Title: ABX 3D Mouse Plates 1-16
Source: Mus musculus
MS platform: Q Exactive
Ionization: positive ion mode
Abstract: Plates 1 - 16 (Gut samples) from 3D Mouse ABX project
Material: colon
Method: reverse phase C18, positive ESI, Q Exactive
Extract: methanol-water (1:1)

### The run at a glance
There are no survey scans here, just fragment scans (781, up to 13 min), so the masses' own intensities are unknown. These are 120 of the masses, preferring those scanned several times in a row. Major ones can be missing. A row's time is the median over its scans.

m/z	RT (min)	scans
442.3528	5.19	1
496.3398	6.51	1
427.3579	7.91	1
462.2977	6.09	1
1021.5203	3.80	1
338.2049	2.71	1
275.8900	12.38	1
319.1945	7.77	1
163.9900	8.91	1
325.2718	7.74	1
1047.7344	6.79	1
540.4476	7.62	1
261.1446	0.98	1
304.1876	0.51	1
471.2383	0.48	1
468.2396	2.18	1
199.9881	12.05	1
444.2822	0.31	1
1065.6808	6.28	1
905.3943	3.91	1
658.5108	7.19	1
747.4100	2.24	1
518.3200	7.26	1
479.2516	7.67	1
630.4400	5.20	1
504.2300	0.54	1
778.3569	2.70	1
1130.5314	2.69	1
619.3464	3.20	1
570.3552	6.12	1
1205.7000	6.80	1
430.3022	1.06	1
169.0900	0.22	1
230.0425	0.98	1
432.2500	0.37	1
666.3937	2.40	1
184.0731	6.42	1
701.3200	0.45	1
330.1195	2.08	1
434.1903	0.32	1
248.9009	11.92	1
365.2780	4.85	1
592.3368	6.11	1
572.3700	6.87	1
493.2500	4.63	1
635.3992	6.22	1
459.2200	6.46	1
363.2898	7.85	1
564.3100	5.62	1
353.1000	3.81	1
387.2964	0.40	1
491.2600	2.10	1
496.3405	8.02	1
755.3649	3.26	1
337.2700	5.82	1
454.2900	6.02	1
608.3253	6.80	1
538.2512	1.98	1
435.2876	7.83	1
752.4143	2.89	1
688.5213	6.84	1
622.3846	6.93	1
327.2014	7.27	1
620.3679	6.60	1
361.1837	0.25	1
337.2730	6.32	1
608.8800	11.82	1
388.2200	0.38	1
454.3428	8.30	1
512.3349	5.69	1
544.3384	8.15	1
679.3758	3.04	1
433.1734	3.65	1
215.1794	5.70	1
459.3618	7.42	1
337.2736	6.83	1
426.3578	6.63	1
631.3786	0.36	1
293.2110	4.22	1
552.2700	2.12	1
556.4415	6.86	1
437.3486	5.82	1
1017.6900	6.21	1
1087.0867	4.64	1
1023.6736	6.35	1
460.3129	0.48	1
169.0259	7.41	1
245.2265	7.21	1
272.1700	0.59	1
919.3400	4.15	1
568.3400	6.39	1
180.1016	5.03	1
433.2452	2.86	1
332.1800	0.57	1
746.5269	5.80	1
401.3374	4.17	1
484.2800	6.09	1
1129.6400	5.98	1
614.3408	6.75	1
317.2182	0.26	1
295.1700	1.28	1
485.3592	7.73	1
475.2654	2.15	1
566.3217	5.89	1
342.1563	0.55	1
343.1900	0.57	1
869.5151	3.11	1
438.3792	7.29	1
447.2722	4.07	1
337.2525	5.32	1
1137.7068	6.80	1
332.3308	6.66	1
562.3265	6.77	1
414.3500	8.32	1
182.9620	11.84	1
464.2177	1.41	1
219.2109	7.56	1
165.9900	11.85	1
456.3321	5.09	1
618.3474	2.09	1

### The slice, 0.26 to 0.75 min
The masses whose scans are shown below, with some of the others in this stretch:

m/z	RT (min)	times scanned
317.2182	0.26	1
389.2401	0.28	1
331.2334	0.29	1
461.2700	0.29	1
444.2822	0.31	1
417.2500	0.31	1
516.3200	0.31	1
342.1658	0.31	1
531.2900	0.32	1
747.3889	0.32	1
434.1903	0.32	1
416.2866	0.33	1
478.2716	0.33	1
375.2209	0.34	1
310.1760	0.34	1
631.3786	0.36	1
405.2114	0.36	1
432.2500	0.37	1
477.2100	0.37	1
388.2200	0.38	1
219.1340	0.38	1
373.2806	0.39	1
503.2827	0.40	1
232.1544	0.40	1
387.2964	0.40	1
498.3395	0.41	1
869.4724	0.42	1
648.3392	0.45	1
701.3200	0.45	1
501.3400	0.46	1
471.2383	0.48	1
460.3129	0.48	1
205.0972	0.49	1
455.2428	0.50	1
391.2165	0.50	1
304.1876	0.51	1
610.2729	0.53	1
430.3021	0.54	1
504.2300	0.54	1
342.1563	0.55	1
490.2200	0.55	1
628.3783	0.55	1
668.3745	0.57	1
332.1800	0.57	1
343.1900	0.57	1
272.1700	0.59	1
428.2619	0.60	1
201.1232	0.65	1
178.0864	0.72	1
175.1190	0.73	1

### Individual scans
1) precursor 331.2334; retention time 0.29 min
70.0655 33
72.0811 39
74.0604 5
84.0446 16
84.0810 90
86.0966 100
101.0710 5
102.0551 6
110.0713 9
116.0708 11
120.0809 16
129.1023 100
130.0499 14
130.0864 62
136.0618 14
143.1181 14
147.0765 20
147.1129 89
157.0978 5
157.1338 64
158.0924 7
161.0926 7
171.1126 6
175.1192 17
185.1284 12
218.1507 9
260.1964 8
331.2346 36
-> [M+H]+ of C15H30N4O4; a weak lead is alanylisoleucyllysine, CCC(C)C(NC(=O)C(C)N)C(=O)NC(CCCCN)C(=O)O or something close to it. Likely class: Polypeptides.
Possible structures for C15H30N4O4 [M+H]+ (probability):
- 0.08 alanylisoleucyllysine, CCC(C)C(NC(=O)C(C)N)C(=O)NC(CCCCN)C(=O)O
- 0.06 alanylleucyllysine, CC(C)CC(NC(=O)C(C)N)C(=O)NC(CCCCN)C(=O)O
- 0.86 something else
Assigned peaks:
- 70.0655 C4H8N+
- 72.0811 C4H10N+
- 74.0604 C3H8NO+
- 84.0446 C4H6NO+
- 84.0810 C5H10N+
- 86.0966 C5H12N+
- 101.0710 C4H9N2O+
- 102.0551 C4H8NO2+
- 110.0713 C5H8N3+
- 116.0708 C5H10NO2+
- 120.0809 C8H10N+
- 129.1023 C6H13N2O+
- 130.0499 C5H8NO3+
- 130.0864 C6H12NO2+
- 143.1181 C7H15N2O+
- 147.0765 C5H11N2O3+
- 147.1129 C6H15N2O2+
- 157.0978 C7H13N2O2+
- 157.1338 C8H17N2O+
- 158.0924 C6H12N3O2+
- 161.0926 C6H13N2O3+
- 171.1126 C8H15N2O2+
- 175.1192 C6H15N4O2+
- 185.1284 C9H17N2O2+
- 218.1507 C9H20N3O3+
- 260.1964 C12H26N3O3+
- 331.2346 C15H31N4O4+ precursor

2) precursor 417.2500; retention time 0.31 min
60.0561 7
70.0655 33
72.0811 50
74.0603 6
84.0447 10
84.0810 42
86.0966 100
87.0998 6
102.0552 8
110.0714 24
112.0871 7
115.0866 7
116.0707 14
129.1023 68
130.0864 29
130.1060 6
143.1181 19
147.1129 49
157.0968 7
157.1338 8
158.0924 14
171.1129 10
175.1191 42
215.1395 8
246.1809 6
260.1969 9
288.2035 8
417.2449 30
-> Candidate ion formulas, none certain: C22H33N4O4+, score 0.89. Top candidate: [M+H]+ of C22H32N4O4. Assuming C22H33N4O4+: fragment formulas: 260.1969 C12H26N3O3+, 246.1809 C11H24N3O3+, 215.1395 C10H19N2O3+, 175.1191 C6H15N4O2+, 171.1129 C8H15N2O2+, 158.0924 C6H12N3O2+, 157.1338 C8H17N2O+, 157.0968 C7H13N2O2+, 147.1129 C6H15N2O2+, 143.1181 C7H15N2O+, 130.0864 C6H12NO2+, 129.1023 C6H13N2O+, 116.0707 C5H10NO2+, 115.0866 C5H11N2O+, 112.0871 C5H10N3+, 110.0714 C5H8N3+, 102.0552 C4H8NO2+, 86.0966 C5H12N+, 84.0810 C5H10N+, 84.0447 C4H6NO+, 74.0603 C3H8NO+, 72.0811 C4H10N+, 70.0655 C4H8N+. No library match.

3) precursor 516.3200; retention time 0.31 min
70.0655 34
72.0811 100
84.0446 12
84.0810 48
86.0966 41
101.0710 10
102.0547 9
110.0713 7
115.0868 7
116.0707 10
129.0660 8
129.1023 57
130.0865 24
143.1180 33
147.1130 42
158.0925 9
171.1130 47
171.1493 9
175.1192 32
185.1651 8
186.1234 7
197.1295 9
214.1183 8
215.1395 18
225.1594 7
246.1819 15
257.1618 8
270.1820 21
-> Fragments with one fitting formula: 171.1493 C9H19N2O+, 171.1130 C8H15N2O2+, 158.0925 C6H12N3O2+, 147.1130 C6H15N2O2+, 143.1180 C7H15N2O+, 130.0865 C6H12NO2+, 129.1023 C6H13N2O+, 129.0660 C5H9N2O2+, 116.0707 C5H10NO2+, 115.0868 C5H11N2O+, 110.0713 C5H8N3+, 102.0547 C4H8NO2+, 101.0710 C4H9N2O+, 86.0966 C5H12N+, 84.0810 C5H10N+, 84.0446 C4H6NO+, 72.0811 C4H10N+, 70.0655 C4H8N+. Commonly read as 86.0966 (leucine or isoleucine immonium), 84.0810 (lysine or pipecolate immonium), 70.0655 (proline immonium), though other structures fit. Formula: undetermined. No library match.

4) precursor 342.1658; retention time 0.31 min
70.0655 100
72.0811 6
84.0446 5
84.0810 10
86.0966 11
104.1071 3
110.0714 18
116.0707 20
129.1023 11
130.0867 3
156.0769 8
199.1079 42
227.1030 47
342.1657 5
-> Likely Pro-Glu-Pro, O=C(O)CCC(NC(=O)C1CCCN1)C(=O)N1CCCC1C(=O)O or a close isomer (C15H23N3O6, [M+H]+). Likely class: Polypeptides.
Assigned peaks:
- 70.0655 C4H8N+
- 72.0811 C4H10N+
- 84.0446 C4H6NO+
- 84.0810 C5H10N+
- 86.0966 C5H12N+
- 110.0714 C5H8N3+
- 116.0707 C5H10NO2+
- 129.1023 C6H13N2O+
- 156.0769 C6H10N3O2+
- 199.1079 C9H15N2O3+
- 227.1030 C10H15N2O4+
- 342.1657 C15H24N3O6+ precursor

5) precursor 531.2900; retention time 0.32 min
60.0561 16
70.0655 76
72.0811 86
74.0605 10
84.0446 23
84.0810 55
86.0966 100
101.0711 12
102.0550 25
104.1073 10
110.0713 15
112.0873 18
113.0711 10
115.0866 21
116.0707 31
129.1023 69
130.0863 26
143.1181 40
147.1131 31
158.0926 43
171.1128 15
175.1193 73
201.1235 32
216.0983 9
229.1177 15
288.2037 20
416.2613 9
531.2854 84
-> Fragments with one fitting formula: 158.0926 C6H12N3O2+, 147.1131 C6H15N2O2+, 143.1181 C7H15N2O+, 130.0863 C6H12NO2+, 129.1023 C6H13N2O+, 116.0707 C5H10NO2+, 115.0866 C5H11N2O+, 113.0711 C5H9N2O+, 112.0873 C5H10N3+, 110.0713 C5H8N3+, 104.1073 C5H14NO+, 102.0550 C4H8NO2+, 101.0711 C4H9N2O+, 86.0966 C5H12N+, 84.0810 C5H10N+, 84.0446 C4H6NO+, 74.0605 C3H8NO+, 72.0811 C4H10N+, 70.0655 C4H8N+. Commonly read as 110.0713 (histidine immonium), 86.0966 (leucine or isoleucine immonium), 84.0810 (lysine or pipecolate immonium), though other structures fit. Formula: undetermined. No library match.

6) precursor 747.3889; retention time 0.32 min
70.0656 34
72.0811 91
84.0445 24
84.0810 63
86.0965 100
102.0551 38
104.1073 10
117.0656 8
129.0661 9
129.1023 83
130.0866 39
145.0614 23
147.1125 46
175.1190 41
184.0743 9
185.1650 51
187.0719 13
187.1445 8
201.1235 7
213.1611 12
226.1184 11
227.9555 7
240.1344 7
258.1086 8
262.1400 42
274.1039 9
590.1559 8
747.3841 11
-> [M+H]+ of C31H54N8O13; a weak lead is CC(C)CC(NC(=O)C(N)C(C)C)C(=O)NC(CO)C(=O)NCC(=O)NC(CCC(=O)O)C(=O)NC(CC(=O)O)C(=O)NC(CCCCN)C(=O)O or something close to it.
Possible structures for C31H54N8O13 [M+H]+ (probability):
- 0.33 CC(C)CC(NC(=O)C(N)C(C)C)C(=O)NC(CO)C(=O)NCC(=O)NC(CCC(=O)O)C(=O)NC(CC(=O)O)C(=O)NC(CCCCN)C(=O)O
- 0.67 something else
Assigned peaks:
- 70.0656 C4H8N+
- 72.0811 C4H10N+
- 84.0445 C4H6NO+
- 84.0810 C5H10N+
- 86.0965 C5H12N+
- 102.0551 C4H8NO2+
- 104.1073 C5H14NO+
- 117.0656 C4H9N2O2+
- 129.0661 C5H9N2O2+
- 129.1023 C6H13N2O+
- 130.0866 C6H12NO2+
- 145.0614 C5H9N2O3+
- 147.1125 C6H15N2O2+
- 175.1190 C6H15N4O2+
- 185.1650 C10H21N2O+
- 187.1445 C9H19N2O2+
- 201.1235 C9H17N2O3+
- 226.1184 C10H16N3O3+
- 240.1344 C11H18N3O3+
- 258.1086 C10H16N3O5+
- 262.1400 C10H20N3O5+
- 747.3841 C31H55N8O13+ precursor

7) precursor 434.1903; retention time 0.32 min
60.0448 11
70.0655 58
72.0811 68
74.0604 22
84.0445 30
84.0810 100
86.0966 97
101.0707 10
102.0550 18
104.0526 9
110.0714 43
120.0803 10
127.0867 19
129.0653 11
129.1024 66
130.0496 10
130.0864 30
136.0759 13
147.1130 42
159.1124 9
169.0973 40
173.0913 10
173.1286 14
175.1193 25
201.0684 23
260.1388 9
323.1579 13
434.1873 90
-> Fragments with one fitting formula: 173.1286 C8H17N2O2+, 169.0973 C8H13N2O2+, 147.1130 C6H15N2O2+, 136.0759 C8H10NO+, 130.0864 C6H12NO2+, 130.0496 C5H8NO3+, 129.1024 C6H13N2O+, 127.0867 C6H11N2O+, 120.0803 C8H10N+, 110.0714 C5H8N3+, 102.0550 C4H8NO2+, 101.0707 C4H9N2O+, 86.0966 C5H12N+, 84.0810 C5H10N+, 84.0445 C4H6NO+, 74.0604 C3H8NO+, 72.0811 C4H10N+, 70.0655 C4H8N+, 60.0448 C2H6NO+. Commonly read as 110.0714 (histidine immonium), 86.0966 (leucine or isoleucine immonium), 84.0810 (lysine or pipecolate immonium), though other structures fit. Formula: undetermined. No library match.

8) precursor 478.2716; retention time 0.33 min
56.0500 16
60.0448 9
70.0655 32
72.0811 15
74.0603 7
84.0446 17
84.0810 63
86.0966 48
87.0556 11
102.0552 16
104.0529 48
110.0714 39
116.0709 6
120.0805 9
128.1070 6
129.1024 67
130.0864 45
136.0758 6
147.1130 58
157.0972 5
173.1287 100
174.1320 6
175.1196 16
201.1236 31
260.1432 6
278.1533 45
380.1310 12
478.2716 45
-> Likely formula C20H39N5O6S ([M+H]+, ion C20H40N5O6S+). Likely class: Polypeptides.
Possible structures for C20H39N5O6S [M+H]+ (probability):
- 0.06 CCC(C)C(NC(=O)C(N)CO)C(=O)NC(CCSC)C(=O)NC(CCCCN)C(=O)O (in silico)
- 0.04 CSCCC(NC(=O)C(CC(C)C)NC(=O)C(N)CO)C(=O)NC(CCCCN)C(=O)O (in silico)
- 0.90 something else
Assigned peaks:
- 56.0500 C3H6N+
- 60.0448 C2H6NO+
- 70.0655 C4H8N+
- 72.0811 C4H10N+
- 74.0603 C3H8NO+
- 84.0446 C4H6NO+
- 84.0810 C5H10N+
- 86.0966 C5H12N+
- 87.0556 C3H7N2O+
- 102.0552 C4H8NO2+
- 104.0529 C4H10NS+
- 110.0714 C5H8N3+
- 116.0709 C5H10NO2+
- 120.0805 C8H10N+
- 128.1070 C7H14NO+
- 129.1024 C6H13N2O+
- 130.0864 C6H12NO2+
- 136.0758 C8H10NO+
- 147.1130 C6H15N2O2+
- 157.0972 C7H13N2O2+
- 173.1287 C8H17N2O2+
- 175.1196 C6H15N4O2+
- 201.1236 C9H17N2O3+
- 278.1533 C11H24N3O3S+
- 478.2716 C20H40N5O6S+ precursor

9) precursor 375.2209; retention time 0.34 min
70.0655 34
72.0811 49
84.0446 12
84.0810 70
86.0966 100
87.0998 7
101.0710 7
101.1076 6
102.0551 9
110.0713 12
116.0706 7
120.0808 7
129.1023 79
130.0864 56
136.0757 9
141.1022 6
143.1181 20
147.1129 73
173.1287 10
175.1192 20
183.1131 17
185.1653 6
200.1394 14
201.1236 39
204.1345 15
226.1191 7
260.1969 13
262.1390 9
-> Fragments with one fitting formula: 173.1287 C8H17N2O2+, 147.1129 C6H15N2O2+, 143.1181 C7H15N2O+, 141.1022 C7H13N2O+, 136.0757 C8H10NO+, 130.0864 C6H12NO2+, 129.1023 C6H13N2O+, 120.0808 C8H10N+, 116.0706 C5H10NO2+, 110.0713 C5H8N3+, 102.0551 C4H8NO2+, 101.1076 C5H13N2+, 101.0710 C4H9N2O+, 86.0966 C5H12N+, 84.0810 C5H10N+, 84.0446 C4H6NO+, 72.0811 C4H10N+, 70.0655 C4H8N+. Commonly read as 86.0966 (leucine or isoleucine immonium), 84.0810 (lysine or pipecolate immonium), 70.0655 (proline immonium), though other structures fit. Formula: undetermined. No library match.

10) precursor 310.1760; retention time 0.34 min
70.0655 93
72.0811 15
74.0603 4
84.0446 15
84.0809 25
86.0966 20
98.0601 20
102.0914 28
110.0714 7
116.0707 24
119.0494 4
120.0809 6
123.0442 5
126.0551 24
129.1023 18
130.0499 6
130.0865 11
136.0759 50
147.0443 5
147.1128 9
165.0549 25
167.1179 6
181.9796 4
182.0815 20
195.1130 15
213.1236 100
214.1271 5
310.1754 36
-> Likely Pro-Pro-Pro, O=C(O)C1CCCN1C(=O)C1CCCN1C(=O)C1CCCN1 or a close isomer (C15H23N3O4, [M+H]+). Likely class: Polypeptides.
Assigned peaks:
- 70.0655 C4H8N+
- 72.0811 C4H10N+
- 84.0446 C4H6NO+
- 84.0809 C5H10N+
- 86.0966 C5H12N+
- 98.0601 C5H8NO+
- 102.0914 C5H12NO+
- 110.0714 C5H8N3+
- 116.0707 C5H10NO2+
- 119.0494 C8H7O+
- 120.0809 C8H10N+
- 123.0442 C7H7O2+
- 126.0551 C6H8NO2+
- 129.1023 C6H13N2O+
- 130.0499 C5H8NO3+
- 130.0865 C6H12NO2+
- 136.0759 C8H10NO+
- 147.0443 C9H7O2+
- 147.1128 C6H15N2O2+
- 165.0549 C9H9O3+
- 167.1179 C9H15N2O+
- 182.0815 C9H12NO3+
- 195.1130 C10H15N2O2+
- 213.1236 C10H17N2O3+
- 310.1754 C15H24N3O4+ precursor

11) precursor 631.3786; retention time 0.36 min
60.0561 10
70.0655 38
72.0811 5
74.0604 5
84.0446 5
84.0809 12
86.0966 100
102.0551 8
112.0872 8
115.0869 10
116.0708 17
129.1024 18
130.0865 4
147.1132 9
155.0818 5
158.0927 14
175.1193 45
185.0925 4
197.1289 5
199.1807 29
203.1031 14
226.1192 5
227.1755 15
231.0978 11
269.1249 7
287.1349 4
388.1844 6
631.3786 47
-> Likely formula C27H50N8O9 ([M+H]+, ion C27H51N8O9+). Likely class: Polypeptides.
Assigned peaks:
- 70.0655 C4H8N+
- 72.0811 C4H10N+
- 74.0604 C3H8NO+
- 84.0446 C4H6NO+
- 84.0809 C5H10N+
- 86.0966 C5H12N+
- 102.0551 C4H8NO2+
- 112.0872 C5H10N3+
- 115.0869 C5H11N2O+
- 116.0708 C5H10NO2+
- 129.1024 C6H13N2O+
- 130.0865 C6H12NO2+
- 147.1132 C6H15N2O2+
- 155.0818 C7H11N2O2+
- 158.0927 C6H12N3O2+
- 175.1193 C6H15N4O2+
- 185.0925 C8H13N2O3+
- 197.1289 C10H17N2O2+
- 199.1807 C11H23N2O+
- 203.1031 C8H15N2O4+
- 226.1192 C10H16N3O3+
- 227.1755 C12H23N2O2+
- 231.0978 C9H15N2O5+
- 269.1249 C11H17N4O4+
- 631.3786 C27H51N8O9+ precursor

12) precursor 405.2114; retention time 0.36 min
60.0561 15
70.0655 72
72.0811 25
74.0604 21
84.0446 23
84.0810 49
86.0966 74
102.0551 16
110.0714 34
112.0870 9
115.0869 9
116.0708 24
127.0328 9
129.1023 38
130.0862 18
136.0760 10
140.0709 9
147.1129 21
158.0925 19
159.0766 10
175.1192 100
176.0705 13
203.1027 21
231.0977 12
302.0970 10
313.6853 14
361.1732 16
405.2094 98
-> Likely formula C15H28N6O7 ([M+H]+, ion C15H29N6O7+). Likely class: Polypeptides.
Possible structures for C15H28N6O7 [M+H]+ (probability):
- 0.50 Thr-Glu-Arg, CC(O)C(N)C(=O)NC(CCC(=O)O)C(=O)NC(CCCN=C(N)N)C(=O)O
- 0.50 something else
Assigned peaks:
- 70.0655 C4H8N+
- 72.0811 C4H10N+
- 74.0604 C3H8NO+
- 84.0446 C4H6NO+
- 84.0810 C5H10N+
- 86.0966 C5H12N+
- 102.0551 C4H8NO2+
- 110.0714 C5H8N3+
- 112.0870 C5H10N3+
- 115.0869 C5H11N2O+
- 116.0708 C5H10NO2+
- 129.1023 C6H13N2O+
- 130.0862 C6H12NO2+
- 136.0760 C8H10NO+
- 140.0709 C7H10NO2+
- 147.1129 C6H15N2O2+
- 158.0925 C6H12N3O2+
- 159.0766 C6H11N2O3+
- 175.1192 C6H15N4O2+
- 176.0705 C10H10NO2+
- 203.1027 C8H15N2O4+
- 231.0977 C9H15N2O5+
- 361.1732 C14H25N4O7+
- 405.2094 C15H29N6O7+ precursor

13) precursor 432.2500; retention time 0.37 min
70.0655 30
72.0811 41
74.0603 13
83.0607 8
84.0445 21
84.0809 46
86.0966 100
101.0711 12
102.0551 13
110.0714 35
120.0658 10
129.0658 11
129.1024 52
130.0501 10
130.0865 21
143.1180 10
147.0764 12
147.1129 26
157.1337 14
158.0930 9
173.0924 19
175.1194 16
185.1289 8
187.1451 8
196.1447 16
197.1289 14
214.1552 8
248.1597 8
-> Fragments with one fitting formula: 173.0924 C7H13N2O3+, 157.1337 C8H17N2O+, 147.1129 C6H15N2O2+, 147.0764 C5H11N2O3+, 143.1180 C7H15N2O+, 130.0865 C6H12NO2+, 130.0501 C5H8NO3+, 129.1024 C6H13N2O+, 129.0658 C5H9N2O2+, 120.0658 C4H10NO3+, 110.0714 C5H8N3+, 102.0551 C4H8NO2+, 101.0711 C4H9N2O+, 86.0966 C5H12N+, 84.0809 C5H10N+, 84.0445 C4H6NO+, 83.0607 C4H7N2+, 74.0603 C3H8NO+, 72.0811 C4H10N+, 70.0655 C4H8N+. Commonly read as 110.0714 (histidine immonium), 86.0966 (leucine or isoleucine immonium), 84.0809 (lysine or pipecolate immonium), though other structures fit. Candidate ion formulas, none certain: C23H34N3O5+, score 0.26. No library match.

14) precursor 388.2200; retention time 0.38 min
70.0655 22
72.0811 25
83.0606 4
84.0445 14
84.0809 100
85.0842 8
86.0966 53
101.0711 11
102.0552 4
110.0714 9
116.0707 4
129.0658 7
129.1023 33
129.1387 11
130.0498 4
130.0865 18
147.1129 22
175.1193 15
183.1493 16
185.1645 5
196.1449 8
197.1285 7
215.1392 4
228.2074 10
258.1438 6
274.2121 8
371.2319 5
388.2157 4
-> [M+H]+ of C16H29N5O6; a weak lead is Leu-Gln-Gln, CC(C)CC(N)C(=O)NC(CCC(N)=O)C(=O)NC(CCC(N)=O)C(=O)O or something close to it. This scan alone may not settle the call.
Possible structures for C16H29N5O6 [M+H]+ (probability):
- 0.15 Leu-Gln-Gln, CC(C)CC(N)C(=O)NC(CCC(N)=O)C(=O)NC(CCC(N)=O)C(=O)O
- 0.85 something else
Assigned peaks:
- 70.0655 C4H8N+
- 72.0811 C4H10N+
- 84.0445 C4H6NO+
- 84.0809 C5H10N+
- 86.0966 C5H12N+
- 101.0711 C4H9N2O+
- 102.0552 C4H8NO2+
- 110.0714 C5H8N3+
- 116.0707 C5H10NO2+
- 129.0658 C5H9N2O2+
- 129.1023 C6H13N2O+
- 129.1387 C7H17N2+
- 130.0498 C5H8NO3+
- 130.0865 C6H12NO2+
- 147.1129 C6H15N2O2+
- 175.1193 C6H15N4O2+
- 183.1493 C10H19N2O+
- 185.1645 C10H21N2O+
- 196.1449 C10H18N3O+
- 197.1285 C10H17N2O2+
- 215.1392 C10H19N2O3+
- 228.2074 C12H26N3O+
- 274.2121 C13H28N3O3+
- 388.2157 C16H30N5O6+ precursor

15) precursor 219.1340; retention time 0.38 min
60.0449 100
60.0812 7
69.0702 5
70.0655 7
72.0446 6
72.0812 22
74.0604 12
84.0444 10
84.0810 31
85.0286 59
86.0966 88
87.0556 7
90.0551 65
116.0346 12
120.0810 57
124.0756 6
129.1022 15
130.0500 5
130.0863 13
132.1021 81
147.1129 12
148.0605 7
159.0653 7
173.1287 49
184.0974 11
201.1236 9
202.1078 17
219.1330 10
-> [M+H]+ of C9H18N2O4; a weak lead is Serylleucine, CC(C)CC(NC(=O)C(N)CO)C(=O)O or something close to it. Likely class: Carboxylic acids and derivatives.
Possible structures for C9H18N2O4 [M+H]+ (probability):
- 0.19 Serylleucine, CC(C)CC(NC(=O)C(N)CO)C(=O)O
- 0.19 Ser-Ile, CCC(C)C(NC(=O)C(N)CO)C(=O)O
- 0.62 something else
Assigned peaks:
- 60.0449 C2H6NO+
- 60.0812 C3H10N+
- 69.0702 C5H9+
- 70.0655 C4H8N+
- 72.0446 C3H6NO+
- 72.0812 C4H10N+
- 74.0604 C3H8NO+
- 84.0444 C4H6NO+
- 84.0810 C5H10N+
- 85.0286 C4H5O2+
- 86.0966 C5H12N+
- 87.0556 C3H7N2O+
- 90.0551 C3H8NO2+
- 116.0346 C4H6NO3+
- 120.0810 C8H10N+
- 124.0756 C7H10NO+
- 129.1022 C6H13N2O+
- 130.0500 C5H8NO3+
- 130.0863 C6H12NO2+
- 132.1021 C6H14NO2+
- 147.1129 C6H15N2O2+
- 148.0605 C5H10NO4+
- 159.0653 C7H11O4+
- 173.1287 C8H17N2O2+
- 184.0974 C9H14NO3+
- 201.1236 C9H17N2O3+
- 202.1078 C9H16NO4+
- 219.1330 C9H19N2O4+ precursor

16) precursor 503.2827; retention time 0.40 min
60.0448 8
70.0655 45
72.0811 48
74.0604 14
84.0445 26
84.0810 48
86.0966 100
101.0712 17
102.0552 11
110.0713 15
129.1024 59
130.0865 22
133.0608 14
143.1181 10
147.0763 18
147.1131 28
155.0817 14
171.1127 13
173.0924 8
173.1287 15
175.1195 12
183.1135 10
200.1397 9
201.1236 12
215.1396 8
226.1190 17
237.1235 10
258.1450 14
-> Tentative composition C21H39N6O8+. Another ion of the same compound would help confirm this.
Assigned peaks:
- 60.0448 C2H6NO+
- 70.0655 C4H8N+
- 72.0811 C4H10N+
- 74.0604 C3H8NO+
- 84.0445 C4H6NO+
- 84.0810 C5H10N+
- 86.0966 C5H12N+
- 101.0712 C4H9N2O+
- 102.0552 C4H8NO2+
- 110.0713 C5H8N3+
- 129.1024 C6H13N2O+
- 130.0865 C6H12NO2+
- 133.0608 C4H9N2O3+
- 143.1181 C7H15N2O+
- 147.0763 C5H11N2O3+
- 147.1131 C6H15N2O2+
- 155.0817 C7H11N2O2+
- 171.1127 C8H15N2O2+
- 173.0924 C7H13N2O3+
- 173.1287 C8H17N2O2+
- 175.1195 C6H15N4O2+
- 183.1135 C9H15N2O2+
- 200.1397 C9H18N3O2+
- 201.1236 C9H17N2O3+
- 215.1396 C10H19N2O3+
- 226.1190 C10H16N3O3+
- 237.1235 C12H17N2O3+
- 258.1450 C11H20N3O4+

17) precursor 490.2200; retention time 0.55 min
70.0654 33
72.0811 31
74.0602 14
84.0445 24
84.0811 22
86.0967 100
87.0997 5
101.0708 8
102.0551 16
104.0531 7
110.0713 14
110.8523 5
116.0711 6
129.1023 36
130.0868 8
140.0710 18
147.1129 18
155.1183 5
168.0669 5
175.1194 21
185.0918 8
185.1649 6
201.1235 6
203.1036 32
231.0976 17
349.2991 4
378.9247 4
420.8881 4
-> Fragments with one fitting formula: 147.1129 C6H15N2O2+, 140.0710 C7H10NO2+, 130.0868 C6H12NO2+, 129.1023 C6H13N2O+, 116.0711 C5H10NO2+, 110.0713 C5H8N3+, 102.0551 C4H8NO2+, 101.0708 C4H9N2O+, 86.0967 C5H12N+, 84.0811 C5H10N+, 84.0445 C4H6NO+, 74.0602 C3H8NO+, 72.0811 C4H10N+, 70.0654 C4H8N+. Commonly read as 86.0967 (leucine or isoleucine immonium), 84.0811 (lysine or pipecolate immonium), 84.0445 (glutamate or glutamine fragment), though other structures fit. Formula: undetermined. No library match.

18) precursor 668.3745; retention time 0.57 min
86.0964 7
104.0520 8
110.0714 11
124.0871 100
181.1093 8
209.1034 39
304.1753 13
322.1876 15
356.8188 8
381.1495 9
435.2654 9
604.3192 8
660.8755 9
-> Fragments with one fitting formula: 124.0871 C6H10N3+, 110.0714 C5H8N3+, 86.0964 C5H12N+. Formula: undetermined. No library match.

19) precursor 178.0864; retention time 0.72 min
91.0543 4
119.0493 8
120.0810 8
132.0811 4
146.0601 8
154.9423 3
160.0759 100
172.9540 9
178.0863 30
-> Likely 5-Hydroxytryptophol, OCCc1c[nH]c2ccc(O)cc12 (C10H11NO2, [M+H]+).
Possible structures for C10H11NO2 [M+H]+ (probability):
- 0.74 5-Hydroxytryptophol, OCCc1c[nH]c2ccc(O)cc12
- 0.26 something else
Assigned peaks:
- 91.0543 C7H7+
- 119.0493 C8H7O+
- 120.0810 C8H10N+
- 132.0811 C9H10N+
- 146.0601 C9H8NO+
- 160.0759 C10H10NO+
- 178.0863 C10H12NO2+ precursor

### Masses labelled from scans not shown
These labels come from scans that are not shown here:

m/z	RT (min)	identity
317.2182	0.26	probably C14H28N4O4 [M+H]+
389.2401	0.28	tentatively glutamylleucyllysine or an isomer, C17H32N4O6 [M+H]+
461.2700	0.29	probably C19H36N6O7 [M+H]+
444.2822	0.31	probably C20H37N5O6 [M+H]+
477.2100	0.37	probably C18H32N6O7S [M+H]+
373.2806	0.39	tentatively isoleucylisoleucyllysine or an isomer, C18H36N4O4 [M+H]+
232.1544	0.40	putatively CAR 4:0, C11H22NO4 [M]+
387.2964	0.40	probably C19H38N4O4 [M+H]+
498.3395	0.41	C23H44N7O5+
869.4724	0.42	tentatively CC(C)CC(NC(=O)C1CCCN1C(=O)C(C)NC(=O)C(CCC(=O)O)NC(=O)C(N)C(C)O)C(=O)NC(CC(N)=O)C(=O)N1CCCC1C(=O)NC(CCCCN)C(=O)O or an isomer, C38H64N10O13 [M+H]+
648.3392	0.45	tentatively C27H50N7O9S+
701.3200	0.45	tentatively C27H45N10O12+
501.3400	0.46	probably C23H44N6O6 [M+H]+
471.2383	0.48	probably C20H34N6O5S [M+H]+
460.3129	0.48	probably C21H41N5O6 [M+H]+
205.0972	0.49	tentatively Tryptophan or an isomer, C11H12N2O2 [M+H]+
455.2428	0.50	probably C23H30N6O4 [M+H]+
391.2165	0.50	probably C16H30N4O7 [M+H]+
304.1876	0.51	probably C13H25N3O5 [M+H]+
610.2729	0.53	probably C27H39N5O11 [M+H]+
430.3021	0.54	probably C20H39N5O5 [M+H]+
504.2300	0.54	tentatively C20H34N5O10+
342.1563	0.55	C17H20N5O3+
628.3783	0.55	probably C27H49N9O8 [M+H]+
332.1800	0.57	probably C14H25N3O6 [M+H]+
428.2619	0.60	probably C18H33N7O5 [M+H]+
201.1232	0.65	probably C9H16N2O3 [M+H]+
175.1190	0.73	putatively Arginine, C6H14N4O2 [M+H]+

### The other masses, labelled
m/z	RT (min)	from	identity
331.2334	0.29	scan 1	tentatively alanylisoleucyllysine or an isomer, C15H30N4O4 [M+H]+
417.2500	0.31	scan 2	unassigned
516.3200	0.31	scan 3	unassigned
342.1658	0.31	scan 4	likely Pro-Glu-Pro or an isomer, C15H23N3O6 [M+H]+
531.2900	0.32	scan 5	unassigned
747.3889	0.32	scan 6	tentatively CC(C)CC(NC(=O)C(N)C(C)C)C(=O)NC(CO)C(=O)NCC(=O)NC(CCC(=O)O)C(=O)NC(CC(=O)O)C(=O)NC(CCCCN)C(=O)O or an isomer, C31H54N8O13 [M+H]+
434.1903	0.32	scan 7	unassigned
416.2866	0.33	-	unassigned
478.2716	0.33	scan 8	probably C20H39N5O6S [M+H]+
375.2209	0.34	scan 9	unassigned
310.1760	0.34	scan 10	likely Pro-Pro-Pro or an isomer, C15H23N3O4 [M+H]+
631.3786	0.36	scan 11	probably C27H50N8O9 [M+H]+
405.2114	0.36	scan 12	probably C15H28N6O7 [M+H]+
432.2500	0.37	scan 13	unassigned
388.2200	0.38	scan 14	tentatively Leu-Gln-Gln or an isomer, C16H29N5O6 [M+H]+
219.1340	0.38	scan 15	tentatively Serylleucine or an isomer, C9H18N2O4 [M+H]+
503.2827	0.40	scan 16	tentatively C21H39N6O8+
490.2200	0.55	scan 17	unassigned
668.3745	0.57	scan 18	unassigned
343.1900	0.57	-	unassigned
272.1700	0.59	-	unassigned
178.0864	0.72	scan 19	likely 5-Hydroxytryptophol, C10H11NO2 [M+H]+